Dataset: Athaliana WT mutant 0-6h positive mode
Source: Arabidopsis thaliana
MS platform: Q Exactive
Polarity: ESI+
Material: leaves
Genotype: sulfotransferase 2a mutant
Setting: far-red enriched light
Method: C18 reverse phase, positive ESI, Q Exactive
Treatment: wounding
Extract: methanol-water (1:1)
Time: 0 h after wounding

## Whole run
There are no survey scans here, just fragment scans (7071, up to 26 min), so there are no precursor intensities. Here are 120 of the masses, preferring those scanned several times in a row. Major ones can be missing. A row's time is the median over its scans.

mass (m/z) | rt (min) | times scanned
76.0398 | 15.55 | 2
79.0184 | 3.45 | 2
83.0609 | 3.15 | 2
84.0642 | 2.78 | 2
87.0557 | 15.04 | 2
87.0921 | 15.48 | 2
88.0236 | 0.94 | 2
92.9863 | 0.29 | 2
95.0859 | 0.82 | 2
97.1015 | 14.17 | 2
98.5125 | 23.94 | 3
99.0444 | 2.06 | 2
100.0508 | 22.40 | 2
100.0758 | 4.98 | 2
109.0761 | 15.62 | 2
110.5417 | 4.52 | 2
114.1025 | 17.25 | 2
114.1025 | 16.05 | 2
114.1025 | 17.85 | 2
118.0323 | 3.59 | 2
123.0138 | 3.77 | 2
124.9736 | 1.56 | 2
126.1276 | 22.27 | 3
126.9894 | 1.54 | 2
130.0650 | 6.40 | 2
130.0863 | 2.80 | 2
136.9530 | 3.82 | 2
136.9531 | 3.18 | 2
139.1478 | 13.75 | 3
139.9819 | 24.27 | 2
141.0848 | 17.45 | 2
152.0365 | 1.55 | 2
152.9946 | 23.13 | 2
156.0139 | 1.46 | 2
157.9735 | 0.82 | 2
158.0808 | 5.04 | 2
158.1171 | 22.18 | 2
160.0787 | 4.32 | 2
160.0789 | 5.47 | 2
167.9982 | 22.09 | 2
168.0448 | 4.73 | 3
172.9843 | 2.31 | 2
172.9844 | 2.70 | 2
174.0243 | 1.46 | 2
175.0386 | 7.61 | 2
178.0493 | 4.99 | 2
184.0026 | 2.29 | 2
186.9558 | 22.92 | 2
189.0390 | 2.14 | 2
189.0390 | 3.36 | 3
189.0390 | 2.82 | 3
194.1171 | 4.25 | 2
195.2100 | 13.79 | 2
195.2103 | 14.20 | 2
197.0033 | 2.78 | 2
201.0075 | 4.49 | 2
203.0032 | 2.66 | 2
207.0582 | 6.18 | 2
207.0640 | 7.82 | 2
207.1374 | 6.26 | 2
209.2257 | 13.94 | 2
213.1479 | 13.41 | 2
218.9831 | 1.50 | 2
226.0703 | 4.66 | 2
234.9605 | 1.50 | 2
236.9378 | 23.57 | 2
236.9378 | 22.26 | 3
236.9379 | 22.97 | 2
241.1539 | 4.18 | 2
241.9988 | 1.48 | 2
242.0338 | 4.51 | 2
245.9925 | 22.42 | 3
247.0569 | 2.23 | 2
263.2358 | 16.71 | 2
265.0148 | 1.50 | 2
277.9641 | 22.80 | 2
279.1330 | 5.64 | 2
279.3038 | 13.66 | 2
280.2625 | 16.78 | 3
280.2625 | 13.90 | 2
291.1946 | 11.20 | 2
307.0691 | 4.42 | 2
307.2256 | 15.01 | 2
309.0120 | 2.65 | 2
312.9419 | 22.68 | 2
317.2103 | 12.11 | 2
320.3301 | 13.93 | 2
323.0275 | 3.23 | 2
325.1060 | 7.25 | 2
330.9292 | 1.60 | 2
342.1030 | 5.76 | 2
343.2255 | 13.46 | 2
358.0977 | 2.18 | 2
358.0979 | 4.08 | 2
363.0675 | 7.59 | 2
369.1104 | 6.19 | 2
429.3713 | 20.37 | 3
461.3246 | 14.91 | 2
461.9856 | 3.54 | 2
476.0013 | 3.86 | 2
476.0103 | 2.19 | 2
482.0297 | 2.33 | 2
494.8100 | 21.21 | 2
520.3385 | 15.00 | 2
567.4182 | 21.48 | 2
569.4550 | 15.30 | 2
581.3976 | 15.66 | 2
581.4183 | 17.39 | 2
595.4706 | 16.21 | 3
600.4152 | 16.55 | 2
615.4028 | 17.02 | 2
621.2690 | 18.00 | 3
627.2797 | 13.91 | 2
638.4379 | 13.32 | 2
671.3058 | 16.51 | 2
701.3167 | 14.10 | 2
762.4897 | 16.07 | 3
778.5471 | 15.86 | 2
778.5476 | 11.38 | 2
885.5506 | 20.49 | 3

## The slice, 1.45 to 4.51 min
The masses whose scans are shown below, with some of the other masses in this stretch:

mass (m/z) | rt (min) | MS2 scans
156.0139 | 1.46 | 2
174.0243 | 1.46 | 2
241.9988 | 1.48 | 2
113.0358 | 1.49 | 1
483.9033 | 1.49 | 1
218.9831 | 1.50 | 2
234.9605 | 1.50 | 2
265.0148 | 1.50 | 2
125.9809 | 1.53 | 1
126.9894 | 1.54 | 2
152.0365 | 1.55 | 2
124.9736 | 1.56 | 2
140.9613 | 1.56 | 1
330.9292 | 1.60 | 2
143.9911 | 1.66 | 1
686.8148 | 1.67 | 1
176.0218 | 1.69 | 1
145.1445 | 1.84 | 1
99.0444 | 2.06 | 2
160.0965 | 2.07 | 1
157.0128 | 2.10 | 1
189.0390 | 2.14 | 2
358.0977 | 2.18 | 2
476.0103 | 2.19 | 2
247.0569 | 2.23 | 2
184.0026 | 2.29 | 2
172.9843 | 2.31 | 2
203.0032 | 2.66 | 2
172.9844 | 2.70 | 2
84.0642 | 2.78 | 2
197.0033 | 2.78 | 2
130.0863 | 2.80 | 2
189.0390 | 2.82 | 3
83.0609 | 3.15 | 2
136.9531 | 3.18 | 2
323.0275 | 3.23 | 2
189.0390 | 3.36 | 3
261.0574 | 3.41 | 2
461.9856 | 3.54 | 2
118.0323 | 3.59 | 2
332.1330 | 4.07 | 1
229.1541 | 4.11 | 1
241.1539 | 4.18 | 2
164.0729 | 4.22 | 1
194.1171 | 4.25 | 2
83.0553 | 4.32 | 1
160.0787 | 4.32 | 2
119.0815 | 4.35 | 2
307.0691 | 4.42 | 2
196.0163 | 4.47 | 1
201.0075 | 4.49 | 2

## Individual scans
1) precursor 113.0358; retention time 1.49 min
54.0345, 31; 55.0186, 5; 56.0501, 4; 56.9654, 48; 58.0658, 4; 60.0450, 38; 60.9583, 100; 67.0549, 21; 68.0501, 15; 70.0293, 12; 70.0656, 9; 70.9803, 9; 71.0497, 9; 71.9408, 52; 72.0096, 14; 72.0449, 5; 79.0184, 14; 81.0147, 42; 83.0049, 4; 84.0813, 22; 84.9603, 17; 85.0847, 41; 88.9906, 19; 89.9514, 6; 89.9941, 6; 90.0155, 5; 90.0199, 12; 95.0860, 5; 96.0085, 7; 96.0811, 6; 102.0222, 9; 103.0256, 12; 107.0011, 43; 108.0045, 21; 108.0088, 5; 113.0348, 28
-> Precursor loses HNCO to 70.0293. Low-mass fragments fit 96.0085 C4H2NO2+, 70.0293 C3H4NO+, 55.0186 C3H3O+, 54.0345 C3H4N+. No confident formula. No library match.

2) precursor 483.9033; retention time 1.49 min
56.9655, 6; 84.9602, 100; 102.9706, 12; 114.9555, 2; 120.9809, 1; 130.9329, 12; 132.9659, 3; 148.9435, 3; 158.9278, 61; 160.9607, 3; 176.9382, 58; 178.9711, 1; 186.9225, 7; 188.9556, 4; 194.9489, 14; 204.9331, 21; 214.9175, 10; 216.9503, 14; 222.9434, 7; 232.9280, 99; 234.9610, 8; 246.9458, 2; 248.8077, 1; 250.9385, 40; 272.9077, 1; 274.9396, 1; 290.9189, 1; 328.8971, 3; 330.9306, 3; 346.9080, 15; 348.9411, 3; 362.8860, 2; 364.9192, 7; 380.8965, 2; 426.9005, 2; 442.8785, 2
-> Likely inorganic or metal-containing ion. (p = 0.80)

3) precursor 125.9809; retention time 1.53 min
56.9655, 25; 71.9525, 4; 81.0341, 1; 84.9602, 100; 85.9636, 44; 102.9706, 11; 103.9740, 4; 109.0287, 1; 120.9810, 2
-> Likely inorganic or metal-containing ion. (p = 0.80)

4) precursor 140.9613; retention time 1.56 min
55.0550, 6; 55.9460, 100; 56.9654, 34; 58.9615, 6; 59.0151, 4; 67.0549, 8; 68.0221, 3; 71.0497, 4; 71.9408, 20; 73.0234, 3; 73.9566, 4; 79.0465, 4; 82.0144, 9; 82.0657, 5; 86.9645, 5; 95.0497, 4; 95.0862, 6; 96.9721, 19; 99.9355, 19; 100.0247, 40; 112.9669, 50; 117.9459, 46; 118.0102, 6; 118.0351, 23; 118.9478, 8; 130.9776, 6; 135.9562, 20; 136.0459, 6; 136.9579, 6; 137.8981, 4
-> Precursor loses CO to 112.9669, CO2 to 96.9721. No confident formula. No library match.

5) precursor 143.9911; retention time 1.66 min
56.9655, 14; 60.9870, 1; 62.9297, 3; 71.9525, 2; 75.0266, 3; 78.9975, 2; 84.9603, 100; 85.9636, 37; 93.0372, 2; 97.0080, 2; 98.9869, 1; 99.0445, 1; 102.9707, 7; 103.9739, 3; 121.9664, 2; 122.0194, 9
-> Likely inorganic or metal-containing ion. (p = 0.80)

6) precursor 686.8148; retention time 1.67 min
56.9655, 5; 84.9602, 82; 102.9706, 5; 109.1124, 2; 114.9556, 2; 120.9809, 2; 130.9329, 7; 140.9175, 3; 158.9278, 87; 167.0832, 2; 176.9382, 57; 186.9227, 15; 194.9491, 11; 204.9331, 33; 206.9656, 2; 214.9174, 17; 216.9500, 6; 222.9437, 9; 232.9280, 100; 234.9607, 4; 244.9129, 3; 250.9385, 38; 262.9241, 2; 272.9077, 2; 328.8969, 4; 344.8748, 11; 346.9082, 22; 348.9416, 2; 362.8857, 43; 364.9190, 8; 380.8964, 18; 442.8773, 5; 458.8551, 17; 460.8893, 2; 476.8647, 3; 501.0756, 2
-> Likely inorganic or metal-containing ion. (p = 0.65)

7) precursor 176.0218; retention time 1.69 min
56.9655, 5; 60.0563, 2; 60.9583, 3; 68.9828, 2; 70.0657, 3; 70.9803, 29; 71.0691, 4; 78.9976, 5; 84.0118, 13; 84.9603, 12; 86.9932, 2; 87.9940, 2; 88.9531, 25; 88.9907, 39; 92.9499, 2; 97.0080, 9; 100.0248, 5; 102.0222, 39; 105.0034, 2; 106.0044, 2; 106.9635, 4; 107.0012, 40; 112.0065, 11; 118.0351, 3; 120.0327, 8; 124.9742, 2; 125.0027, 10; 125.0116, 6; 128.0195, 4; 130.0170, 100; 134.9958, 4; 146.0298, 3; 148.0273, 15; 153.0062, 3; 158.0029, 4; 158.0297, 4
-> Precursor loses CO to 148.0273, CH2O2 to 130.0170, CH2O2 + H2O to 112.0065, C2H2O3 to 102.0222. Tentative formulas, best first: C4H7N3O3P+, score 0.47; C5H7ClN3O2+, score 0.12. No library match.

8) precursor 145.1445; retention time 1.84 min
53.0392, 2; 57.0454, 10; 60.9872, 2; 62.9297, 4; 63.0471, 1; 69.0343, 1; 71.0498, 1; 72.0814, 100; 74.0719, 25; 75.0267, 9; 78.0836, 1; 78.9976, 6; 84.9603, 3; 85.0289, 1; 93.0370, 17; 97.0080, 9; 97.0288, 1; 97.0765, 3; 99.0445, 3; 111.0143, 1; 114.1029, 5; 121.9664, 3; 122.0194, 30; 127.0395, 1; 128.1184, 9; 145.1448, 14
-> Ion C6H17N4+, likely [M+H]+ of C6H16N4; structure open. (p = 0.99). Likely class: Organonitrogen compounds.
Peaks:
  57.0454 C2H5N2+
  72.0814 C4H10N+
  114.1029 C5H12N3+
  128.1184 C6H14N3+
  145.1448 C6H17N4+ (precursor)
Possible structures for C6H16N4 [M+H]+ (probability):
  N6-Methylagmatine, CNC(=N)NCCCCN (0.15)
  something else (0.85)

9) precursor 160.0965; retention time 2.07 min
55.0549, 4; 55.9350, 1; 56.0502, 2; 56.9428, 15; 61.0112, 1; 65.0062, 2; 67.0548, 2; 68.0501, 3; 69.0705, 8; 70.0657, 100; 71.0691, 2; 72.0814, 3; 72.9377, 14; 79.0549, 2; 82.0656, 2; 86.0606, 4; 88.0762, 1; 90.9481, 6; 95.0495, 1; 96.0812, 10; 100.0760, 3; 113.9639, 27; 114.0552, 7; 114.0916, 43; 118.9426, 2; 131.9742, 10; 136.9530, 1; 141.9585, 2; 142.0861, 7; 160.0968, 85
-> Ion C7H14NO3+, likely [M+H]+ of C7H13NO3; structure open. (p = 0.87).
Peaks:
  69.0705 C5H9+
  70.0657 C4H8N+
  96.0812 C6H10N+
  114.0552 C5H8NO2+
  114.0916 C6H12NO+
  142.0861 C7H12NO2+
  160.0968 C7H14NO3+ (precursor)
Possible structures for C7H13NO3 [M+H]+ (probability):
  Medicanine, O=C(O)C1CCN1CCCO (0.40)
  1-(2-hydroxyethyl)pyrrolidine-2-carboxylic acid, O=C(O)C1CCCN1CCO (0.06)
  1-(1-hydroxyethyl)pyrrolidine-2-carboxylic acid, CC(O)N1CCCC1C(=O)O (0.05)
  something else (0.49)

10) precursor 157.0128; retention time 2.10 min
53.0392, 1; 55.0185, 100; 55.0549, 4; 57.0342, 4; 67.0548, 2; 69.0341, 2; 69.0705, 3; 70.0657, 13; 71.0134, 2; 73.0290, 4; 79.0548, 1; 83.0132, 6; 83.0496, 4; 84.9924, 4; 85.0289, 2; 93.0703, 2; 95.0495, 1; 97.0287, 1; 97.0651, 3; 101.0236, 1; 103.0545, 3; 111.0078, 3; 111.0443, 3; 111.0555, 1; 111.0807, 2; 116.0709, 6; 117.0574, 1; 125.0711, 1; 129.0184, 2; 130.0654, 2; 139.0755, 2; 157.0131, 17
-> Low-mass fragments fit 83.0132 C4H3O2+, 55.0185 C3H3O+. No confident formula. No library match.

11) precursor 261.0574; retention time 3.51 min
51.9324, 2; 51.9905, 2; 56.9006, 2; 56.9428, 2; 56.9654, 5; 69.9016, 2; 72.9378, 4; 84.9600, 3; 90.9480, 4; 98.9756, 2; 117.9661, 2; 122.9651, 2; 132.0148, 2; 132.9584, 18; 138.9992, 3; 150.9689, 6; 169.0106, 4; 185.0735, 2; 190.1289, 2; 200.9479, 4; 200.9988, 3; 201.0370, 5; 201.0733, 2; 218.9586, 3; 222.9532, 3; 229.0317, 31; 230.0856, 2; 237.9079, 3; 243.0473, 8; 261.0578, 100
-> Ion C8H14NaO8+, likely [M+Na]+ of C8H14O8; structure open. (p = 0.90).
Peaks:
  169.0106 C5H6NaO5+
  201.0370 C6H10NaO6+
  229.0317 C7H10NaO7+
  243.0473 C8H12NaO7+
  261.0578 C8H14NaO8+ (precursor)
Possible structures for C8H14O8 [M+Na]+ (probability):
  mucic acid dimethyl ester, COC(=O)C(O)C(O)C(O)C(O)C(=O)OC (0.23)
  something else (0.77)

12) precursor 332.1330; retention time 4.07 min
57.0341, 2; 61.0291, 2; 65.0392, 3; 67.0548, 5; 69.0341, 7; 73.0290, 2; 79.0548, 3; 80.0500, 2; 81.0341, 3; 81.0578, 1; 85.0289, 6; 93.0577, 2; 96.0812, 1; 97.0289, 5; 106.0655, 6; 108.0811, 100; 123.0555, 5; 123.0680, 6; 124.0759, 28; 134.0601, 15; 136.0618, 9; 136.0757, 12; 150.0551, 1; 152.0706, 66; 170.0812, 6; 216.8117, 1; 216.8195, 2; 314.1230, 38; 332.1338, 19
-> Composition C14H22NO8+; not identified further. (p = 1.00). Likely class: Pyridines and derivatives.
Peaks:
  67.0548 C5H7+
  69.0341 C4H5O+
  85.0289 C4H5O2+
  97.0289 C5H5O2+
  106.0655 C7H8N+
  108.0811 C7H10N+
  124.0759 C7H10NO+
  134.0601 C8H8NO+
  136.0618 C4H10NO4+
  136.0757 C8H10NO+
  152.0706 C8H10NO2+
  170.0812 C8H12NO3+
  314.1230 C14H20NO7+
  332.1338 C14H22NO8+ (precursor)

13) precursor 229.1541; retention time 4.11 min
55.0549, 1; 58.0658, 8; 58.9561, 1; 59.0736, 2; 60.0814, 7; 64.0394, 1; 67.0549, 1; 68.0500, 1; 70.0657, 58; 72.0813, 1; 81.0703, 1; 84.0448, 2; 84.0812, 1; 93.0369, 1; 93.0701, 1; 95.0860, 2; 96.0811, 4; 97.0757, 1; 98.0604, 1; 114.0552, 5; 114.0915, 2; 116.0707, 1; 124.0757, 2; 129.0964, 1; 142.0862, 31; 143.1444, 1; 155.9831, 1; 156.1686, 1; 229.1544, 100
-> Composition C11H21N2O3+; not identified further. (p = 0.99). Likely class: Carboxylic acids and derivatives.
Peaks:
  58.0658 C3H8N+
  60.0814 C3H10N+
  70.0657 C4H8N+
  96.0811 C6H10N+
  114.0552 C5H8NO2+
  114.0915 C6H12NO+
  142.0862 C7H12NO2+
  229.1544 C11H21N2O3+ (precursor)

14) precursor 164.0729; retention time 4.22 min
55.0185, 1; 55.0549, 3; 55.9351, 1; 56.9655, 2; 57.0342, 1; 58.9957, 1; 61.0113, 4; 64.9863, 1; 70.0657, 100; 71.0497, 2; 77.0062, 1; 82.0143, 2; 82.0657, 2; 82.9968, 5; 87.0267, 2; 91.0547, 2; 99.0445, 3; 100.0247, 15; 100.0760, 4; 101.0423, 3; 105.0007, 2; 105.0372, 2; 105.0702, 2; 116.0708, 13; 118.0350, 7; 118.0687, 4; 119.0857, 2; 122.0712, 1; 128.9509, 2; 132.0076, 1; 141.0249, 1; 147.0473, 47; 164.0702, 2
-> Composition C6H14NO2S+; not identified further. (p = 0.92).
Peaks:
  61.0113 C2H5S+
  70.0657 C4H8N+
  116.0708 C5H10NO2+
  147.0473 C6H11O2S+

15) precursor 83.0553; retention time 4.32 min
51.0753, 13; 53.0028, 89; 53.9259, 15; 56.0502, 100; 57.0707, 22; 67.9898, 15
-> No confident formula. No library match.

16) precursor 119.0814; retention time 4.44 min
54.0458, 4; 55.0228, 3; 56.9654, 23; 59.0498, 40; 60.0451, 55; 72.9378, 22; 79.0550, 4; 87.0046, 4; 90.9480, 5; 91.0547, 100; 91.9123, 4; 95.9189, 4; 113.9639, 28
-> Tentative composition C4H11N2O2+. Some main peaks are unassigned, so the spectrum may be mixed.

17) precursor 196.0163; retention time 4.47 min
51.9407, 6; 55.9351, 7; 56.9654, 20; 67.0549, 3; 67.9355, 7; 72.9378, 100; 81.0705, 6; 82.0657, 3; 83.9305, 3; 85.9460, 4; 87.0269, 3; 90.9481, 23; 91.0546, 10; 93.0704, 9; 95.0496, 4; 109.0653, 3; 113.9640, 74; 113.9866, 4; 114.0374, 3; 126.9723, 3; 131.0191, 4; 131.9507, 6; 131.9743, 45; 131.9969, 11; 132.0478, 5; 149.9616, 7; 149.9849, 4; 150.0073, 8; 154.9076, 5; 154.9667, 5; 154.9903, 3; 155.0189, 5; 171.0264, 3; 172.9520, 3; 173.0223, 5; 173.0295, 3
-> Likely inorganic or metal-containing ion. (p = 0.80)

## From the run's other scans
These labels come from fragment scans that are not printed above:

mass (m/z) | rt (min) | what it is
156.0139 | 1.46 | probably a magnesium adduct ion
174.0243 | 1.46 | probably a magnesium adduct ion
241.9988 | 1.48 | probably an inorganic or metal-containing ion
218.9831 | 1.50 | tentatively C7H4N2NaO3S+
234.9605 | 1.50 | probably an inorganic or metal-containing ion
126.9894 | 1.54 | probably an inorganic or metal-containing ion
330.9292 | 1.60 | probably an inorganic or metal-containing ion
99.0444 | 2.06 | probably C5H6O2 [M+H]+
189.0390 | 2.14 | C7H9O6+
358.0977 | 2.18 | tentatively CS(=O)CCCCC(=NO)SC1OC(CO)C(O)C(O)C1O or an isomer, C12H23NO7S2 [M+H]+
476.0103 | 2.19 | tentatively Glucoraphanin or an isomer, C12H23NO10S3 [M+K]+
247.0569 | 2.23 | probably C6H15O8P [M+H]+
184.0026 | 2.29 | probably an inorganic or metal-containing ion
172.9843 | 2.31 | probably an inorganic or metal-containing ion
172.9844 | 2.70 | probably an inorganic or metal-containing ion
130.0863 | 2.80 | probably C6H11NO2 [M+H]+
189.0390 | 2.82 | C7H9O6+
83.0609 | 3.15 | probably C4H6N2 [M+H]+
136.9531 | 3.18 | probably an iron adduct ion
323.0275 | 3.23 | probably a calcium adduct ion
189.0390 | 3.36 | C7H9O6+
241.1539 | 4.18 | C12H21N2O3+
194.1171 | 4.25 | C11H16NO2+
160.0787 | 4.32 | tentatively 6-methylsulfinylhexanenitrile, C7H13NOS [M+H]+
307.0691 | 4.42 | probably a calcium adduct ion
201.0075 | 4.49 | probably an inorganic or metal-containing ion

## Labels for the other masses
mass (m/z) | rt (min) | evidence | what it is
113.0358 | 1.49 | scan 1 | unlabelled
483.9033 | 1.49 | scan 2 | probably an inorganic or metal-containing ion
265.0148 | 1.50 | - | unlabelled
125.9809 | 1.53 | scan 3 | probably an inorganic or metal-containing ion
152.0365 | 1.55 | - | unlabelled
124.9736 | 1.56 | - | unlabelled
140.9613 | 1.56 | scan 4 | unlabelled
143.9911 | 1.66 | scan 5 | probably an inorganic or metal-containing ion
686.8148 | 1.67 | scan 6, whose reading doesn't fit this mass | unlabelled
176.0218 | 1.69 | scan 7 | unlabelled
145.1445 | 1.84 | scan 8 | probably C6H16N4 [M+H]+
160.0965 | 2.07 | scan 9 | probably C7H13NO3 [M+H]+
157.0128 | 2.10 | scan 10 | unlabelled
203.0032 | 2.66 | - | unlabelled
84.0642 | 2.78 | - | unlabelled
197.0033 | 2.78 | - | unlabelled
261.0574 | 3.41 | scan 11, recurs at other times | probably C8H14O8 [M+Na]+ (perhaps background, or a peak's tail)
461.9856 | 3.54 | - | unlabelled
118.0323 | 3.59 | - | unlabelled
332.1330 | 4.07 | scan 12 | C14H22NO8+
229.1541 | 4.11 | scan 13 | C11H21N2O3+
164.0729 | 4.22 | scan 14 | C6H14NO2S+
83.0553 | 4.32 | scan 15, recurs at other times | unlabelled (perhaps background, or a peak's tail)
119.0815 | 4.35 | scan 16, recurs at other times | tentatively C4H11N2O2+ (the spectrum may be mixed) (perhaps background, or a peak's tail)
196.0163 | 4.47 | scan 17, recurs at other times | probably an inorganic or metal-containing ion (perhaps background, or a peak's tail)